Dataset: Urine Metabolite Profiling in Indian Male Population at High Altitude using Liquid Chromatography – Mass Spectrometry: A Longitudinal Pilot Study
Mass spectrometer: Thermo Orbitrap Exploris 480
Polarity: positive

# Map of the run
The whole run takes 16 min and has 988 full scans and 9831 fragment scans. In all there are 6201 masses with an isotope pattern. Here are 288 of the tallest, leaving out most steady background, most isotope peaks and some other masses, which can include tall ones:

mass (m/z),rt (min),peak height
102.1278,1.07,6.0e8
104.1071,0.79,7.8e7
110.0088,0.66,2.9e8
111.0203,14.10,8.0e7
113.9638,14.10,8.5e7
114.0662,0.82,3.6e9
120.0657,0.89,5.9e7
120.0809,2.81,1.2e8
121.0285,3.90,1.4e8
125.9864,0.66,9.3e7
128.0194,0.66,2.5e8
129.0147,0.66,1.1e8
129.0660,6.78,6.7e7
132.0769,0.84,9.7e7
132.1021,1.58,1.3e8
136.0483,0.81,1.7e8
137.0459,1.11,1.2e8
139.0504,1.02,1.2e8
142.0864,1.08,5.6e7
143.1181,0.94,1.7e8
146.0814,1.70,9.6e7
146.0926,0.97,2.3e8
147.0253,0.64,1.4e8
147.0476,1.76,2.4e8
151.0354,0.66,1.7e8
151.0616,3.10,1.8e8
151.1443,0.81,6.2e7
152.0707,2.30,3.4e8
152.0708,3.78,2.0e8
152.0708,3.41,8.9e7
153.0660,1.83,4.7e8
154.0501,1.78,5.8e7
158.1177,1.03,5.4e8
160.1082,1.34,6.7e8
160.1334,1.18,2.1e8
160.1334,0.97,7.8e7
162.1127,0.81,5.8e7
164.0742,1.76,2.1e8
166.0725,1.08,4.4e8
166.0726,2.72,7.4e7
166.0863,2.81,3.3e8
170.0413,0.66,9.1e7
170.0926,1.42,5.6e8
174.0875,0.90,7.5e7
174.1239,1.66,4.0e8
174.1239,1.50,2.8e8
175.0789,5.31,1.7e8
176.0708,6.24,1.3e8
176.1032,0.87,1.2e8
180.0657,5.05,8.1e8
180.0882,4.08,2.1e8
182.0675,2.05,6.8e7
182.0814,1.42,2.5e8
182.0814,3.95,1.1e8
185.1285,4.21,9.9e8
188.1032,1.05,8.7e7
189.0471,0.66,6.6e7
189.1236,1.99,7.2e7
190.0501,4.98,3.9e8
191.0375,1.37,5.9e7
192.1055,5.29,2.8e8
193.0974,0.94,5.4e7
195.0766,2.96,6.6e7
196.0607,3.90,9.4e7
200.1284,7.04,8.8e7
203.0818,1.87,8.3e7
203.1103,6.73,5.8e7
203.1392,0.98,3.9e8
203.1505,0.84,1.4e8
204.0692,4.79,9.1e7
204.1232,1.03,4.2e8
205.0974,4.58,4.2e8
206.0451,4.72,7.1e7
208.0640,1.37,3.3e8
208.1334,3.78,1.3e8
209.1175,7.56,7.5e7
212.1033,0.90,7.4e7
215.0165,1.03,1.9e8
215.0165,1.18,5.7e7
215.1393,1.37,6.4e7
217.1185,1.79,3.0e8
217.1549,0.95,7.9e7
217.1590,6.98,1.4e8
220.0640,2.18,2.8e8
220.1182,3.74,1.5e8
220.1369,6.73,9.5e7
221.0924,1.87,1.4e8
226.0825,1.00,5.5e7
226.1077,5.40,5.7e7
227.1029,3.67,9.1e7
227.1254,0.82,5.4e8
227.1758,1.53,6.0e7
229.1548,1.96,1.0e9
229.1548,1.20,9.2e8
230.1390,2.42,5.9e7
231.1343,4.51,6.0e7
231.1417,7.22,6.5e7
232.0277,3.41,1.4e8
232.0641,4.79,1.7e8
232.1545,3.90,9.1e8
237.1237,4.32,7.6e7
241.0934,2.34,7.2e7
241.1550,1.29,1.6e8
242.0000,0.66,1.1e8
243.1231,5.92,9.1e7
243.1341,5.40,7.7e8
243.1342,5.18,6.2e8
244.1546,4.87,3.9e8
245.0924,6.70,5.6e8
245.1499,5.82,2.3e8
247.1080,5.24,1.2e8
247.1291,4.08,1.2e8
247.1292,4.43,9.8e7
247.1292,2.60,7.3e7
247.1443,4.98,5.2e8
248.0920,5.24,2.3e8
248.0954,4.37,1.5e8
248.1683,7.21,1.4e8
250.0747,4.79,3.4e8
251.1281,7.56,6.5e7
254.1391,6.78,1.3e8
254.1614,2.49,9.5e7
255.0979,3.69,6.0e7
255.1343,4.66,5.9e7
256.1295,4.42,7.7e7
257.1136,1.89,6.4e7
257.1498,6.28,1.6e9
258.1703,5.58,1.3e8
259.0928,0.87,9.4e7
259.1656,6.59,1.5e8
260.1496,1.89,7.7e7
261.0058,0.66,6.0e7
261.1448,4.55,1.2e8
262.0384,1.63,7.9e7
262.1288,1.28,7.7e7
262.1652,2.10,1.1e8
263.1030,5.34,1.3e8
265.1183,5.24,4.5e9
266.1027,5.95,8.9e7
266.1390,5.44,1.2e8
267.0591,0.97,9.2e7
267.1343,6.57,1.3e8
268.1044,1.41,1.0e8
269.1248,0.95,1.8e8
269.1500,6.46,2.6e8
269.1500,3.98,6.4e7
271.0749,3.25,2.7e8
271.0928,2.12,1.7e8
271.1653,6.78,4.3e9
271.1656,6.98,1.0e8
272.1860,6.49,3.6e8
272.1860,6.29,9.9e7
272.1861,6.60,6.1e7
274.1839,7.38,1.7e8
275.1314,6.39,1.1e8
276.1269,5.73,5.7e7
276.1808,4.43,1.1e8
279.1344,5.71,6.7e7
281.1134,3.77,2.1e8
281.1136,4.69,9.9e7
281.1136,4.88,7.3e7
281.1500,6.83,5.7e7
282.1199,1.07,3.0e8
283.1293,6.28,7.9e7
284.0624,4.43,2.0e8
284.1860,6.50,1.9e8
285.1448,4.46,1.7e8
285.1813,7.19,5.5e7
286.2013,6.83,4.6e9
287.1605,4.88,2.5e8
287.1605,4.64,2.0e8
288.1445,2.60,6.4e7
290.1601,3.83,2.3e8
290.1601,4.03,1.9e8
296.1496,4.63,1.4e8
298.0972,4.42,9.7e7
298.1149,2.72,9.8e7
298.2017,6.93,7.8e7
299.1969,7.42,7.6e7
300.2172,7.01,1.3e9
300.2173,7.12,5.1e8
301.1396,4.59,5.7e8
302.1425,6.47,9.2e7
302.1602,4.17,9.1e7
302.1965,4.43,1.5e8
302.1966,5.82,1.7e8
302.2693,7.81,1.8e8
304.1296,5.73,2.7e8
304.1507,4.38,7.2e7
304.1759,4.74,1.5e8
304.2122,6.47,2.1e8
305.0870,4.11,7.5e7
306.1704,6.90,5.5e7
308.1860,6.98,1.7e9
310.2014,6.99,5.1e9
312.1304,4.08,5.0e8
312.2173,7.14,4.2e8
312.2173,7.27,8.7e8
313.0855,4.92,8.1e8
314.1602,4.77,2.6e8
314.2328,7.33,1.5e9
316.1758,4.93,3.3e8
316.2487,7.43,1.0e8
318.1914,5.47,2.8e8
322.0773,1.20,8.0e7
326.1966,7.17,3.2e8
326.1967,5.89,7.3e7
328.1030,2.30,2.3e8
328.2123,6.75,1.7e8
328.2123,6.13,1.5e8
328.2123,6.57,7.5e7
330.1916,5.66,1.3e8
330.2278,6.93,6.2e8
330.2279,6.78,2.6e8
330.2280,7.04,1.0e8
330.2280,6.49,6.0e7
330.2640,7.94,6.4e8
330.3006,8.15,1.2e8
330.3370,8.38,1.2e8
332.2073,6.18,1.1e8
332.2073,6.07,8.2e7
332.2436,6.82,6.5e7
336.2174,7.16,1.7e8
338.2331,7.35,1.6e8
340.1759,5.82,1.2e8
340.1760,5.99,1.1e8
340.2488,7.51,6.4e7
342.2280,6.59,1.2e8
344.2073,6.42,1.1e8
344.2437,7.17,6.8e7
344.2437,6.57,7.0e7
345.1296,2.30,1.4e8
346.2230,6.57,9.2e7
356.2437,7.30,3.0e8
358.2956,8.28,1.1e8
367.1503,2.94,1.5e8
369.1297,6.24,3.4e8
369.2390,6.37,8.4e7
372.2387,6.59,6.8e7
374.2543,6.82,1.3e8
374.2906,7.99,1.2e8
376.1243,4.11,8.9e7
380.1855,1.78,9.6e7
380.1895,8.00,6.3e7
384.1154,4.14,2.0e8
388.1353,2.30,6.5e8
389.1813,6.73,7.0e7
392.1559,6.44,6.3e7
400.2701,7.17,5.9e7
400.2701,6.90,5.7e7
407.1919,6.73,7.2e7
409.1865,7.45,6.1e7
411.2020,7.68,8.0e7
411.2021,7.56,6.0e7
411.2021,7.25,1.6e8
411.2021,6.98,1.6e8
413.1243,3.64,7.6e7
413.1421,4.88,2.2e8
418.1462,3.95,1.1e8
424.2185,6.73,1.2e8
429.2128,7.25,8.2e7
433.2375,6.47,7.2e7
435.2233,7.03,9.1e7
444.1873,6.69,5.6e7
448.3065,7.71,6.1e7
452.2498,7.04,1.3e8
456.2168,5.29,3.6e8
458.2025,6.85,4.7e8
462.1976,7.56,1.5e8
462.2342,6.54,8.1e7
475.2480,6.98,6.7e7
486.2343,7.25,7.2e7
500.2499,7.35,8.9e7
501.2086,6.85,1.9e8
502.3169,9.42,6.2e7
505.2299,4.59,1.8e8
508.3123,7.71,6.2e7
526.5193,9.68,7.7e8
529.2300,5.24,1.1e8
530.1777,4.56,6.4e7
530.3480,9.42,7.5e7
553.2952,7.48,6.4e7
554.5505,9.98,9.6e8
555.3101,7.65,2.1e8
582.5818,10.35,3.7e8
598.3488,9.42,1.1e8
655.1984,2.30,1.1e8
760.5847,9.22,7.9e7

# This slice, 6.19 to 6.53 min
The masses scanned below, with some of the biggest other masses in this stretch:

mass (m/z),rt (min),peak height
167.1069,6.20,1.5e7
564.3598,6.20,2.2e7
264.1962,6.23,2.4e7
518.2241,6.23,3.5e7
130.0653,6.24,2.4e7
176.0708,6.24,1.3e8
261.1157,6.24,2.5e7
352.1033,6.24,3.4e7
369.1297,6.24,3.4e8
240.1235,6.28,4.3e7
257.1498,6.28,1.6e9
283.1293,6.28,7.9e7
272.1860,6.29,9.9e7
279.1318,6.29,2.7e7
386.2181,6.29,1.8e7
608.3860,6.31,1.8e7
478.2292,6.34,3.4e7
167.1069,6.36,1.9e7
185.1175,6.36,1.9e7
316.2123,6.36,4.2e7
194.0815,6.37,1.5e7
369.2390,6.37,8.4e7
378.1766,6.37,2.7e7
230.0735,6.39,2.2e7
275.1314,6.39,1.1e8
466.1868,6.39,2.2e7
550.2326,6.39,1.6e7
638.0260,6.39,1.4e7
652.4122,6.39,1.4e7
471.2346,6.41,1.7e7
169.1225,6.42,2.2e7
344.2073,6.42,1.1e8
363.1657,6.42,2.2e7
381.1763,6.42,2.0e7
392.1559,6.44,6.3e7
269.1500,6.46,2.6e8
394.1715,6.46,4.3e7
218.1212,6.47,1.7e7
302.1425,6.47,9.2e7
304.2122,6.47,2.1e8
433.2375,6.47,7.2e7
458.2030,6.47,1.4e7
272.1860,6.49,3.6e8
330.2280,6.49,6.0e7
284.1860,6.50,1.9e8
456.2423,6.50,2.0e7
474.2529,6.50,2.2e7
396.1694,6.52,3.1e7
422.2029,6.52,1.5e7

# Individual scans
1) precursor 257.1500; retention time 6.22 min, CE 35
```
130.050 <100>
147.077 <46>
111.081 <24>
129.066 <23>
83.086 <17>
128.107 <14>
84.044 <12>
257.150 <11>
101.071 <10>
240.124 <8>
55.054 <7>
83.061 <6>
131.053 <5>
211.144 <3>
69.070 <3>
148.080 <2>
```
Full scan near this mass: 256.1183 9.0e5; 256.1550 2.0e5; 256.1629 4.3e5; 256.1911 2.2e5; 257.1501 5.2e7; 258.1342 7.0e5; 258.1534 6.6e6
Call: Ion C12H21N2O4+, likely [M+H]+ of C12H20N2O4; structure open.
Peak assignments:
55.054 C4H7+
83.061 C4H7N2+
83.086 C6H11+
84.044 C4H6NO+
101.071 C4H9N2O+
111.081 C7H11O+
128.107 C7H14NO+
129.066 C5H9N2O2+
130.050 C5H8NO3+
147.077 C5H11N2O3+
240.124 C12H18NO4+ (loss of NH3)
257.150 C12H21N2O4+ (precursor)
Ranked candidates for C12H20N2O4 [M+H]+:
N(2)-[(2E)-3-methylhex-2-enoyl]-glutamine, CCCC(C)=CC(=O)NC(CCC(N)=O)C(=O)O, p=0.17
5-amino-2-(hept-2-enoylamino)-5-oxopentanoic acid, CCCCC=CC(=O)NC(CCC(N)=O)C(=O)O (in silico), p=0.06
none of these, p=0.77

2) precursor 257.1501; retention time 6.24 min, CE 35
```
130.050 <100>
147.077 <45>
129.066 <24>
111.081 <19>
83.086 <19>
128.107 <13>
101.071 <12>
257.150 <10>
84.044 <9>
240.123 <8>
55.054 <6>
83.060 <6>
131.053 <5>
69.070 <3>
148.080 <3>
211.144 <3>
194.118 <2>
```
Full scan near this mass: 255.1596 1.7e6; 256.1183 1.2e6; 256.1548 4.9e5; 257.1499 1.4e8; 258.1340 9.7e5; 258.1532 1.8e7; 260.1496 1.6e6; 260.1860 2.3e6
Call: Ion C12H21N2O4+, likely [M+H]+ of C12H20N2O4; structure open. Likely class: Carboxylic acids and derivatives.
Peak assignments:
55.054 C4H7+
83.060 C4H7N2+
83.086 C6H11+
84.044 C4H6NO+
101.071 C4H9N2O+
111.081 C7H11O+
128.107 C7H14NO+
129.066 C5H9N2O2+
130.050 C5H8NO3+
147.077 C5H11N2O3+
240.123 C12H18NO4+ (loss of NH3)
257.150 C12H21N2O4+ (precursor)
Ranked candidates for C12H20N2O4 [M+H]+:
N(2)-[(2E)-3-methylhex-2-enoyl]-glutamine, CCCC(C)=CC(=O)NC(CCC(N)=O)C(=O)O, p=0.17
5-amino-2-(hept-2-enoylamino)-5-oxopentanoic acid, CCCCC=CC(=O)NC(CCC(N)=O)C(=O)O (in silico), p=0.06
none of these, p=0.77

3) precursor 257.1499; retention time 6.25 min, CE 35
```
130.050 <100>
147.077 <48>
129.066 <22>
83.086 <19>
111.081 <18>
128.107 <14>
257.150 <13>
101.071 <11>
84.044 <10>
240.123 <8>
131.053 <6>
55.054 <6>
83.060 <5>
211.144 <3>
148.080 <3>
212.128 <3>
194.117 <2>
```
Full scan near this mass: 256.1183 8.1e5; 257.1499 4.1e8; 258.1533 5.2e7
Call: Ion C12H21N2O4+, likely [M+H]+ of C12H20N2O4; structure open.
Peak assignments:
55.054 C4H7+
83.060 C4H7N2+
83.086 C6H11+
84.044 C4H6NO+
101.071 C4H9N2O+
111.081 C7H11O+
128.107 C7H14NO+
129.066 C5H9N2O2+
130.050 C5H8NO3+
147.077 C5H11N2O3+
240.123 C12H18NO4+ (loss of NH3)
257.150 C12H21N2O4+ (precursor)
Ranked candidates for C12H20N2O4 [M+H]+:
N(2)-[(2E)-3-methylhex-2-enoyl]-glutamine, CCCC(C)=CC(=O)NC(CCC(N)=O)C(=O)O, p=0.17
5-amino-2-(hept-2-enoylamino)-5-oxopentanoic acid, CCCCC=CC(=O)NC(CCC(N)=O)C(=O)O (in silico), p=0.06
none of these, p=0.77

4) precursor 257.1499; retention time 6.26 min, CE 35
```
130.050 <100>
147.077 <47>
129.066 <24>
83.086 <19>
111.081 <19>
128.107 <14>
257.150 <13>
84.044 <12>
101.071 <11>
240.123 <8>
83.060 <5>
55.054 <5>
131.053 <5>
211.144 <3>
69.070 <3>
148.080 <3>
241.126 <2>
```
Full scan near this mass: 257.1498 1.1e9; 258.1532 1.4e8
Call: Ion C12H21N2O4+, likely [M+H]+ of C12H20N2O4; structure open. Likely class: Carboxylic acids and derivatives.
Peak assignments:
55.054 C4H7+
83.060 C4H7N2+
83.086 C6H11+
84.044 C4H6NO+
101.071 C4H9N2O+
111.081 C7H11O+
128.107 C7H14NO+
129.066 C5H9N2O2+
130.050 C5H8NO3+
147.077 C5H11N2O3+
240.123 C12H18NO4+ (loss of NH3)
257.150 C12H21N2O4+ (precursor)
Ranked candidates for C12H20N2O4 [M+H]+:
N(2)-[(2E)-3-methylhex-2-enoyl]-glutamine, CCCC(C)=CC(=O)NC(CCC(N)=O)C(=O)O, p=0.17
5-amino-2-(hept-2-enoylamino)-5-oxopentanoic acid, CCCCC=CC(=O)NC(CCC(N)=O)C(=O)O (in silico), p=0.06
none of these, p=0.77

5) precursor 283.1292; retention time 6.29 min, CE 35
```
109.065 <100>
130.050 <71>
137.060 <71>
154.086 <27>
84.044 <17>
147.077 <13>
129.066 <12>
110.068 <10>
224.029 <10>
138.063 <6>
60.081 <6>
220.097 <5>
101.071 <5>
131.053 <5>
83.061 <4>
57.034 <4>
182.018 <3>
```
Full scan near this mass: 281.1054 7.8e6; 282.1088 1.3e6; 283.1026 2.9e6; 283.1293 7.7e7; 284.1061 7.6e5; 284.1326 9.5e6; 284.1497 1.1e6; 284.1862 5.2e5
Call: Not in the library, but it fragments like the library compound (CC=CC=CC(=O)NC(CCC(N)=O)C(=O)O) offset by +42.0106 = +C2H2O. That gives C13H18N2O5 ([M+H]+). Treat the relationship as a lead only.
Peak assignments:
57.034 C3H5O+
83.061 C4H7N2+
84.044 C4H6NO+
101.071 C4H9N2O+
109.065 C7H9O+
129.066 C5H9N2O2+
130.050 C5H8NO3+
137.060 C8H9O2+
147.077 C5H11N2O3+
154.086 C8H12NO2+

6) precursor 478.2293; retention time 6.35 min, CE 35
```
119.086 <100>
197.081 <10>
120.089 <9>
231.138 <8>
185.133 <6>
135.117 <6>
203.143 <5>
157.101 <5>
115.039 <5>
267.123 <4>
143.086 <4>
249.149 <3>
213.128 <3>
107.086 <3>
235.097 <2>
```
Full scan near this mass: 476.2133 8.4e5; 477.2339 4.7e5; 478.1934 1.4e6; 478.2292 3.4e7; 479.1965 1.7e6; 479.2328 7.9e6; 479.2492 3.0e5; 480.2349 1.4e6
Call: Best ion formula, uncertain: C21H36NO11+.
Peak assignments:
115.039 C5H7O3+
119.086 C9H11+
135.117 C10H15+
157.101 C12H13+
185.133 C14H17+
197.081 C10H13O4+
203.143 C14H19O+
231.138 C15H19O2+
267.123 C14H19O5+

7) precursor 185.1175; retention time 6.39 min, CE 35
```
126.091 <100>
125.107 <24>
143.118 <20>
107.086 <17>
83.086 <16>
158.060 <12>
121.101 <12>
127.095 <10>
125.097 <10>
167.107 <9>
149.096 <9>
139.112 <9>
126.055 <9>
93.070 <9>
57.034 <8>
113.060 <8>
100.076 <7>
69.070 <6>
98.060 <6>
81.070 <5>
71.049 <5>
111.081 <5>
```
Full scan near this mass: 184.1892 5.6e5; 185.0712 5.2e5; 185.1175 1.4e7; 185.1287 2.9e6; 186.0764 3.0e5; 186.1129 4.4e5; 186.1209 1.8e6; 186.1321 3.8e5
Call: Ion C10H17O3+, likely [M+H]+ of C10H16O3; structure open. Much of the strong signal is not assigned to this ion.

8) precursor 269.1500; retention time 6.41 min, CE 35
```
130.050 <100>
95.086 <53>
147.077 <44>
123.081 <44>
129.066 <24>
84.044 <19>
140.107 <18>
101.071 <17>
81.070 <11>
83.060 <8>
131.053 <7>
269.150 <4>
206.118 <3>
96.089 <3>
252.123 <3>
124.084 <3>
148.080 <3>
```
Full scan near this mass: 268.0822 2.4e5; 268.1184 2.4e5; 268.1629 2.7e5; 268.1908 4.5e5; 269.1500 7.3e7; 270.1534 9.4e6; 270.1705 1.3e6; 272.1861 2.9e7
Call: Ion C13H21N2O4+, likely [M+H]+ of C13H20N2O4; structure open.
Peak assignments:
81.070 C6H9+
83.060 C4H7N2+
84.044 C4H6NO+
95.086 C7H11+
101.071 C4H9N2O+
123.081 C8H11O+
129.066 C5H9N2O2+
130.050 C5H8NO3+
140.107 C8H14NO+
147.077 C5H11N2O3+
269.150 C13H21N2O4+ (precursor)

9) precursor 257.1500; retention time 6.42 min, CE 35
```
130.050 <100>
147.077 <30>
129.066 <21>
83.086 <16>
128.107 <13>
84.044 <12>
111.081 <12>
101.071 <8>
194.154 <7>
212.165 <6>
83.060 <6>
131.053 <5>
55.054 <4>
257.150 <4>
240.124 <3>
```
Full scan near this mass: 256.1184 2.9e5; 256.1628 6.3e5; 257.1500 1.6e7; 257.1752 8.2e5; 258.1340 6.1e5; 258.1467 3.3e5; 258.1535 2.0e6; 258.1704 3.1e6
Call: Ion C12H21N2O4+, likely [M+H]+ of C12H20N2O4; structure open.
Peak assignments:
55.054 C4H7+
83.060 C4H7N2+
83.086 C6H11+
84.044 C4H6NO+
101.071 C4H9N2O+
111.081 C7H11O+
128.107 C7H14NO+
129.066 C5H9N2O2+
130.050 C5H8NO3+
147.077 C5H11N2O3+
257.150 C12H21N2O4+ (precursor)
Ranked candidates for C12H20N2O4 [M+H]+:
N(2)-[(2E)-3-methylhex-2-enoyl]-glutamine, CCCC(C)=CC(=O)NC(CCC(N)=O)C(=O)O, p=0.17
5-amino-2-(hept-2-enoylamino)-5-oxopentanoic acid, CCCCC=CC(=O)NC(CCC(N)=O)C(=O)O (in silico), p=0.06
none of these, p=0.77

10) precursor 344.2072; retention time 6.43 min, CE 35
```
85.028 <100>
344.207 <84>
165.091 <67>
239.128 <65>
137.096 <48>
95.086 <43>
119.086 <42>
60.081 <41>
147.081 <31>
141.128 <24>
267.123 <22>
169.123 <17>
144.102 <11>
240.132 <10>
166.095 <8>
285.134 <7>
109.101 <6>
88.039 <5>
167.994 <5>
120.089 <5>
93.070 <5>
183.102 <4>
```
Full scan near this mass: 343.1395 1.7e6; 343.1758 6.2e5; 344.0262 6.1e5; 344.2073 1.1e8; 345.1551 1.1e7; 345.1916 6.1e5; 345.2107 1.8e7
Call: Lipid: CAR 10:2;O2 (C17H29NO6, [M+H]+).
Peak assignments:
60.081 C3H10N+
85.028 C4H5O2+
88.039 C3H6NO2+
93.070 C7H9+
95.086 C7H11+
109.101 C8H13+
119.086 C9H11+
137.096 C9H13O+
141.128 C9H17O+
144.102 C7H14NO2+
147.081 C10H11O+
165.091 C10H13O2+
169.123 C10H17O2+
183.102 C10H15O3+
239.128 C13H19O4+
267.123 C14H19O5+
285.134 C14H21O6+ (loss of C3H9N)
344.207 C17H30NO6+ (precursor)

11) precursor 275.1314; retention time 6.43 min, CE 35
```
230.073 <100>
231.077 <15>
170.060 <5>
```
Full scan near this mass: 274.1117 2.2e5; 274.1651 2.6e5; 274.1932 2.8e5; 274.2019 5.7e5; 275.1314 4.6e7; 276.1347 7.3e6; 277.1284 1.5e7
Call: [M+H]+ of C16H19ClN2: chlorpheniramine, CN(C)CCC(c1ccc(Cl)cc1)c1ccccn1.
Peak assignments:
230.073 C14H13ClN+ (loss of C2H7N)
Ranked candidates for C16H19ClN2 [M+H]+:
chlorpheniramine, CN(C)CCC(c1ccc(Cl)cc1)c1ccccn1, p=0.95
none of these, p=0.05

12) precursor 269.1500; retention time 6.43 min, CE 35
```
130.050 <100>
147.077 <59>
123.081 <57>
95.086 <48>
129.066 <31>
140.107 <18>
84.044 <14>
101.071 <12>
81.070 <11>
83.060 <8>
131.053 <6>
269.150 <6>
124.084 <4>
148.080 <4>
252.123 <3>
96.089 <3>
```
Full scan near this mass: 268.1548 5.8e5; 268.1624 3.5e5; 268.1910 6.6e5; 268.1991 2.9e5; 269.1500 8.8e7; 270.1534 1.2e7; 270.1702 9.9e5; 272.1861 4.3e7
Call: Ion C13H21N2O4+, likely [M+H]+ of C13H20N2O4; structure open.
Peak assignments:
81.070 C6H9+
83.060 C4H7N2+
84.044 C4H6NO+
95.086 C7H11+
101.071 C4H9N2O+
123.081 C8H11O+
129.066 C5H9N2O2+
130.050 C5H8NO3+
140.107 C8H14NO+
147.077 C5H11N2O3+
269.150 C13H21N2O4+ (precursor)

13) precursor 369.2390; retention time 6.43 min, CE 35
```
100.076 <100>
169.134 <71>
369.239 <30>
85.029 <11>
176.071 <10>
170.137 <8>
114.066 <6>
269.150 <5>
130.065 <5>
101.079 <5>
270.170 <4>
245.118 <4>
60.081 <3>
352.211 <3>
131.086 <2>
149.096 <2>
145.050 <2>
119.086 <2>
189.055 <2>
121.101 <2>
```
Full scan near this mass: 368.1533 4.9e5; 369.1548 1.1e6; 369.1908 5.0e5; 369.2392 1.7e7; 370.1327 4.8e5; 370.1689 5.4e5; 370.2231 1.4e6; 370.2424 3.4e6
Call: Best ion formula, uncertain: C19H33N2O5+.
Peak assignments:
85.029 C4H5O2+
100.076 C5H10NO+
130.065 C9H8N+
169.134 C9H17N2O+
176.071 C10H10NO2+
269.150 C13H21N2O4+
369.239 C19H33N2O5+ (precursor)

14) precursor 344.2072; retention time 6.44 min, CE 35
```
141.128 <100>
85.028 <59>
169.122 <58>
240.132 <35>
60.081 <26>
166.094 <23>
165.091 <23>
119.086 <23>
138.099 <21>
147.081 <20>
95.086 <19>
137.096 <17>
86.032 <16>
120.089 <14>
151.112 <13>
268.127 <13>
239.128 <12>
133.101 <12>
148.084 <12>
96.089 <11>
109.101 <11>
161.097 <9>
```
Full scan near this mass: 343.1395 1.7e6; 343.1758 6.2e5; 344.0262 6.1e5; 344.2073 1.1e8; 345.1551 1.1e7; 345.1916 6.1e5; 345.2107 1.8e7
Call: acylcarnitine; CAR 10:2;O2; C17H29NO6; [M+H]+.
Peak assignments:
60.081 C3H10N+
85.028 C4H5O2+
95.086 C7H11+
109.101 C8H13+
119.086 C9H11+
133.101 C10H13+
137.096 C9H13O+
141.128 C9H17O+
147.081 C10H11O+
151.112 C10H15O+
161.097 C11H13O+
165.091 C10H13O2+
169.122 C10H17O2+
239.128 C13H19O4+

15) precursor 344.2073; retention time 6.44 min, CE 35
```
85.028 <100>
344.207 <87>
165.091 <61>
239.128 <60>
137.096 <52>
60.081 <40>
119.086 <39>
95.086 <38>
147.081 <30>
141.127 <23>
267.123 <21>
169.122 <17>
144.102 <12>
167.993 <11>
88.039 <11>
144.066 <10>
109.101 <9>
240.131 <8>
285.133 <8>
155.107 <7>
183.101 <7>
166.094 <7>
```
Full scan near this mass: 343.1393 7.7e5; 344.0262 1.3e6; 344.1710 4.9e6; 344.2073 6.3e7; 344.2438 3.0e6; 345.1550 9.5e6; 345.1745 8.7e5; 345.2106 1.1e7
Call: Lipid: CAR 10:2;O2 (C17H29NO6, [M+H]+).
Peak assignments:
60.081 C3H10N+
85.028 C4H5O2+
88.039 C3H6NO2+
95.086 C7H11+
109.101 C8H13+
119.086 C9H11+
137.096 C9H13O+
141.127 C9H17O+
144.066 C6H10NO3+
144.102 C7H14NO2+
147.081 C10H11O+
155.107 C9H15O2+
165.091 C10H13O2+
169.122 C10H17O2+
183.101 C10H15O3+
239.128 C13H19O4+
267.123 C14H19O5+
285.133 C14H21O6+ (loss of C3H9N)
344.207 C17H30NO6+ (precursor)

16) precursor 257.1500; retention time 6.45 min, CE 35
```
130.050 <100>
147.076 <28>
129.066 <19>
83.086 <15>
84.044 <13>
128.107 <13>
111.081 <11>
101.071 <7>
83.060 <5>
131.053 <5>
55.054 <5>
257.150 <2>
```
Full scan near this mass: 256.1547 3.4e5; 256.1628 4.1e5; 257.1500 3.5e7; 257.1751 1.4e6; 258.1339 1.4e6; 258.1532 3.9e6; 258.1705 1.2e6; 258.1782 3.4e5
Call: Ion C12H21N2O4+, likely [M+H]+ of C12H20N2O4; structure open.
Peak assignments:
55.054 C4H7+
83.060 C4H7N2+
83.086 C6H11+
84.044 C4H6NO+
101.071 C4H9N2O+
111.081 C7H11O+
128.107 C7H14NO+
129.066 C5H9N2O2+
130.050 C5H8NO3+
147.076 C5H11N2O3+
257.150 C12H21N2O4+ (precursor)
Ranked candidates for C12H20N2O4 [M+H]+:
N(2)-[(2E)-3-methylhex-2-enoyl]-glutamine, CCCC(C)=CC(=O)NC(CCC(N)=O)C(=O)O, p=0.17
5-amino-2-(hept-2-enoylamino)-5-oxopentanoic acid, CCCCC=CC(=O)NC(CCC(N)=O)C(=O)O (in silico), p=0.06
none of these, p=0.77

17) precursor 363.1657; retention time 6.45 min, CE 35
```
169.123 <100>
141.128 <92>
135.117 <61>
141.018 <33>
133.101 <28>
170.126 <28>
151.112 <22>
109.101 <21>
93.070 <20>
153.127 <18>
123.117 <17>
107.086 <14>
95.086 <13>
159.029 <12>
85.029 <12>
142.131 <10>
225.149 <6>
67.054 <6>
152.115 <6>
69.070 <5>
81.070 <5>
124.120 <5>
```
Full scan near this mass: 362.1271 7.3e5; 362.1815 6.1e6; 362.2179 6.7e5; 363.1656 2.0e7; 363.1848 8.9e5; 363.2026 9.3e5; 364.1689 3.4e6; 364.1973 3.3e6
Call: Ion C16H27O9+, likely [M+H]+ of C16H26O9; structure open.
Peak assignments:
67.054 C5H7+
69.070 C5H9+
81.070 C6H9+
85.029 C4H5O2+
93.070 C7H9+
95.086 C7H11+
107.086 C8H11+
109.101 C8H13+
123.117 C9H15+
133.101 C10H13+
135.117 C10H15+
141.018 C6H5O4+
141.128 C9H17O+
151.112 C10H15O+
153.127 C10H17O+
159.029 C6H7O5+
169.123 C10H17O2+
225.149 C13H21O3+

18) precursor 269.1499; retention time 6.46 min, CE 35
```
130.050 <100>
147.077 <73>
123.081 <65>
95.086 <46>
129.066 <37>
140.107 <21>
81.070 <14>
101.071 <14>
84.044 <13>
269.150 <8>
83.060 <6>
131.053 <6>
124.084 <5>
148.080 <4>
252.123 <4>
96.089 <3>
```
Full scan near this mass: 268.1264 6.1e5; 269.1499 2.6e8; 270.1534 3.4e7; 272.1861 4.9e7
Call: Ion C13H21N2O4+, likely [M+H]+ of C13H20N2O4; structure open.
Peak assignments:
81.070 C6H9+
83.060 C4H7N2+
84.044 C4H6NO+
95.086 C7H11+
101.071 C4H9N2O+
123.081 C8H11O+
129.066 C5H9N2O2+
130.050 C5H8NO3+
140.107 C8H14NO+
147.077 C5H11N2O3+
252.123 C13H18NO4+ (loss of NH3)
269.150 C13H21N2O4+ (precursor)

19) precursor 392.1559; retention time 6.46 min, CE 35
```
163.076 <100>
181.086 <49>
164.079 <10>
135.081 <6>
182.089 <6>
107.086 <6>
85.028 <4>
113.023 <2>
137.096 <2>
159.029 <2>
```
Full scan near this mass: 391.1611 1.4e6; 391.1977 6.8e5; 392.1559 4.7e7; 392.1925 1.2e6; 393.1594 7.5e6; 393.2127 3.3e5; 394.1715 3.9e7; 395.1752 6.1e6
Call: Ion C16H26NO10+, likely [M+NH4]+ of C16H22O10; structure open.
Peak assignments:
107.086 C8H11+
135.081 C9H11O+
163.076 C10H11O2+
181.086 C10H13O3+
Ranked candidates for C16H22O10 [M+NH4]+:
CC(=CC1C(C(=O)OC2OC(C(=O)O)C(O)C(O)C2O)C1(C)C)C(=O)O, p=0.13
none of these, p=0.87

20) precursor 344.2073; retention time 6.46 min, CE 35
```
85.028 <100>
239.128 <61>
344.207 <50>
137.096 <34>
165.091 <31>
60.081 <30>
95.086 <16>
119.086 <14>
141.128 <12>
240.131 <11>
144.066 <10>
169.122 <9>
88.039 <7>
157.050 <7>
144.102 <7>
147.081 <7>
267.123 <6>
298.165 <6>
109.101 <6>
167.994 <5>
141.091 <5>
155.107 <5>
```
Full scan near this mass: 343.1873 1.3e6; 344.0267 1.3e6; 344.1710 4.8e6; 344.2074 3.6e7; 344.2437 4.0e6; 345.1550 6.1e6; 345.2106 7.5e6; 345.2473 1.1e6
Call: Fragments are those of a acylcarnitine. Mass fits CAR 10:2;O2, C17H29NO6, as [M+H]+. Only the carbons, unsaturation and extra oxygens of the chain are known.
Peak assignments:
60.081 C3H10N+
85.028 C4H5O2+
88.039 C3H6NO2+
95.086 C7H11+
109.101 C8H13+
119.086 C9H11+
137.096 C9H13O+
141.091 C8H13O2+
141.128 C9H17O+
144.066 C6H10NO3+
144.102 C7H14NO2+
147.081 C10H11O+
155.107 C9H15O2+
157.050 C7H9O4+
165.091 C10H13O2+
169.122 C10H17O2+
239.128 C13H19O4+
267.123 C14H19O5+
298.165 C15H24NO5+ (loss of C2H6O)
344.207 C17H30NO6+ (precursor)

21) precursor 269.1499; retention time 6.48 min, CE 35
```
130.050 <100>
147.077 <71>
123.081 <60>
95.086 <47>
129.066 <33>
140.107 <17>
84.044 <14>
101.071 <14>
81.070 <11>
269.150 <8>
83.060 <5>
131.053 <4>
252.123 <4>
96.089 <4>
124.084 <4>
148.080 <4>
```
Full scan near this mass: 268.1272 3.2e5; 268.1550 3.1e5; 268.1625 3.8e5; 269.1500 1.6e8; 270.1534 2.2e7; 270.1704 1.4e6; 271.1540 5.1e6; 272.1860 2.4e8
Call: Ion C13H21N2O4+, likely [M+H]+ of C13H20N2O4; structure open.
Peak assignments:
81.070 C6H9+
83.060 C4H7N2+
84.044 C4H6NO+
95.086 C7H11+
101.071 C4H9N2O+
123.081 C8H11O+
129.066 C5H9N2O2+
130.050 C5H8NO3+
140.107 C8H14NO+
147.077 C5H11N2O3+
252.123 C13H18NO4+ (loss of NH3)
269.150 C13H21N2O4+ (precursor)

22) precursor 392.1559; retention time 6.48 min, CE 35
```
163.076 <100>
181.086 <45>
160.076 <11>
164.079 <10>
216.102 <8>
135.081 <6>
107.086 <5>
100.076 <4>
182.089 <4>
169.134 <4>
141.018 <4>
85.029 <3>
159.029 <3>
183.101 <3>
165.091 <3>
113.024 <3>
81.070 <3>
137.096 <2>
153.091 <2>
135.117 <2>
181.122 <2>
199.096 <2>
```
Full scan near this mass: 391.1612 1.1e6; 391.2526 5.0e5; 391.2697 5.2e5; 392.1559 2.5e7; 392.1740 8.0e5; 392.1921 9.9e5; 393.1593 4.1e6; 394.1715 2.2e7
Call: Ion C16H26NO10+, likely [M+NH4]+ of C16H22O10; structure open.
Peak assignments:
107.086 C8H11+
135.081 C9H11O+
160.076 C10H10NO+
163.076 C10H11O2+
181.086 C10H13O3+
216.102 C13H14NO2+

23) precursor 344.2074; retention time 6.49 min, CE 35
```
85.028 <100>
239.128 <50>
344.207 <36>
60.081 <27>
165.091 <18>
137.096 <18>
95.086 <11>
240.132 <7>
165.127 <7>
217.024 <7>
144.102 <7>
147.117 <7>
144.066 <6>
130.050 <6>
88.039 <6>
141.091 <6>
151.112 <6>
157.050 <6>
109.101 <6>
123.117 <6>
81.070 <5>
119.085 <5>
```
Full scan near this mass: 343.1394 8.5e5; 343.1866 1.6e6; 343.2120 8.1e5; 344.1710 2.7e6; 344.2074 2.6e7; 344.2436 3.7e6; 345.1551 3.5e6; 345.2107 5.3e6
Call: acylcarnitine; CAR 10:2;O2; C17H29NO6; [M+H]+.
Peak assignments:
60.081 C3H10N+
81.070 C6H9+
85.028 C4H5O2+
88.039 C3H6NO2+
95.086 C7H11+
109.101 C8H13+
119.085 C9H11+
123.117 C9H15+
130.050 C5H8NO3+
137.096 C9H13O+
141.091 C8H13O2+
144.066 C6H10NO3+
144.102 C7H14NO2+
147.117 C11H15+
151.112 C10H15O+
157.050 C7H9O4+
165.091 C10H13O2+
165.127 C11H17O+
239.128 C13H19O4+
344.207 C17H30NO6+ (precursor)

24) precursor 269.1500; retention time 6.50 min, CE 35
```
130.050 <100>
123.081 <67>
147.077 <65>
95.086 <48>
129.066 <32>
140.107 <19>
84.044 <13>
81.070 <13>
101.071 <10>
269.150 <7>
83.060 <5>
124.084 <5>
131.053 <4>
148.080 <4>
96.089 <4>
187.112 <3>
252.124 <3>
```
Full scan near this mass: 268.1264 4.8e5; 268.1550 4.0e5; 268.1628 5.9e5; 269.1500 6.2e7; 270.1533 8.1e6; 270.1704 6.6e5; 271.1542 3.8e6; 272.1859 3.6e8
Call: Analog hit: a known compound | CCCCC=CC(=O)NC(CCC(N)=O)C(=O)O | [M+H]+ | delta +12.0000 | +C. Formula C13H20N2O4, [M+H]+.
Peak assignments:
81.070 C6H9+
83.060 C4H7N2+
84.044 C4H6NO+
95.086 C7H11+
101.071 C4H9N2O+
123.081 C8H11O+
129.066 C5H9N2O2+
130.050 C5H8NO3+
140.107 C8H14NO+
147.077 C5H11N2O3+
252.124 C13H18NO4+ (loss of NH3)
269.150 C13H21N2O4+ (precursor)

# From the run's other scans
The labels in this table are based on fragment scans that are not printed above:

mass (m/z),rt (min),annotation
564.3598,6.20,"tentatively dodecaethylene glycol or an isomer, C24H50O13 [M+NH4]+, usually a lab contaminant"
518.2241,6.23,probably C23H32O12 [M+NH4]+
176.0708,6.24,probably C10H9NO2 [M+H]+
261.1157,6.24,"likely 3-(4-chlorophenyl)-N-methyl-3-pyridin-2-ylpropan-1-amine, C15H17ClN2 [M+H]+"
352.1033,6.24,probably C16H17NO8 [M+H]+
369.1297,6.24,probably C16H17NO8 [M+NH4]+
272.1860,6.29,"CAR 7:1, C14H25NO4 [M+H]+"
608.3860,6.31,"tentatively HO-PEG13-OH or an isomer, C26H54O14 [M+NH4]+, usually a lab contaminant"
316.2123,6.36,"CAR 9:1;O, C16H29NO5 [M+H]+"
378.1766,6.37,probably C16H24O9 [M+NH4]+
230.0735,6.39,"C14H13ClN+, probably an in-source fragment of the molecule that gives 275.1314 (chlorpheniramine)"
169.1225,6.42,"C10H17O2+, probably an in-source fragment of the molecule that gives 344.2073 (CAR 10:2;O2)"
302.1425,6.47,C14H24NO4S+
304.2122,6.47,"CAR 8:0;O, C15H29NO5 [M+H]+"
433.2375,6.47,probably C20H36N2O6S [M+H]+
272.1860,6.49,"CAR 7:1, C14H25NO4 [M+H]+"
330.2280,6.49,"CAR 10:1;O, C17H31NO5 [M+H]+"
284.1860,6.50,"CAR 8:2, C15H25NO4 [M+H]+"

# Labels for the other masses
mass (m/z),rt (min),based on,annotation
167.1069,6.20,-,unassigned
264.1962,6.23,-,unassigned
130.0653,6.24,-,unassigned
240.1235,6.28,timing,probably [M+H-NH3]+ of the molecule that gives 257.1498 (C12H20N2O4)
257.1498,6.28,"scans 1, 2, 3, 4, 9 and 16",probably C12H20N2O4 [M+H]+
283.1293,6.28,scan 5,probably C13H18N2O5 [M+H]+
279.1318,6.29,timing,probably [M+Na]+ of the molecule that gives 257.1498 (C12H20N2O4)
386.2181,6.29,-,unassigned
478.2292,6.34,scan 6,tentatively C21H36NO11+
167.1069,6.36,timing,probably [M+H-H2O]+ of the molecule that gives 185.1175 (C10H16O3)
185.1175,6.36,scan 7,probably C10H16O3 [M+H]+ (the spectrum may be mixed)
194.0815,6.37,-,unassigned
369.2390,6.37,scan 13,tentatively C19H33N2O5+
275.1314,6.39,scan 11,"chlorpheniramine, C16H19ClN2 [M+H]+"
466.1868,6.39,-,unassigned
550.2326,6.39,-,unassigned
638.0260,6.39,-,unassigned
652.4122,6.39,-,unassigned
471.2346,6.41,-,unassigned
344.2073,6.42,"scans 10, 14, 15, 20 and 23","CAR 10:2;O2, C17H29NO6 [M+H]+"
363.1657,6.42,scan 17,probably C16H26O9 [M+H]+
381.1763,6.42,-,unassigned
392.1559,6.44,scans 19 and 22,probably C16H22O10 [M+NH4]+
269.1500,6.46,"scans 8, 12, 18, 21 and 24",probably C13H20N2O4 [M+H]+
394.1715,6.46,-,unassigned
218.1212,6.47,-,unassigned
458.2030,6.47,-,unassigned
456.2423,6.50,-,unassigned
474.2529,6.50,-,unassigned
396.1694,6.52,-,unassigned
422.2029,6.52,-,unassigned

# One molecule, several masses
- At 6.28 min, 3 masses probably come from one molecule, C12H20N2O4: 257.1498 [M+H]+, 279.1318 [M+Na]+ and 240.1235 [M+H-NH3]+.
- At 6.36 min, 2 masses probably come from one molecule, C10H16O3: 185.1175 [M+H]+ and 167.1069 [M+H-H2O]+.
- At 6.39 min, 2 masses probably come from one molecule, chlorpheniramine (C16H19ClN2): 275.1314 [M+H]+ and 230.0735 fragment.
- At 6.42 min, 2 masses probably come from one molecule, CAR 10:2;O2 (C17H29NO6): 344.2073 [M+H]+ and 169.1225 fragment.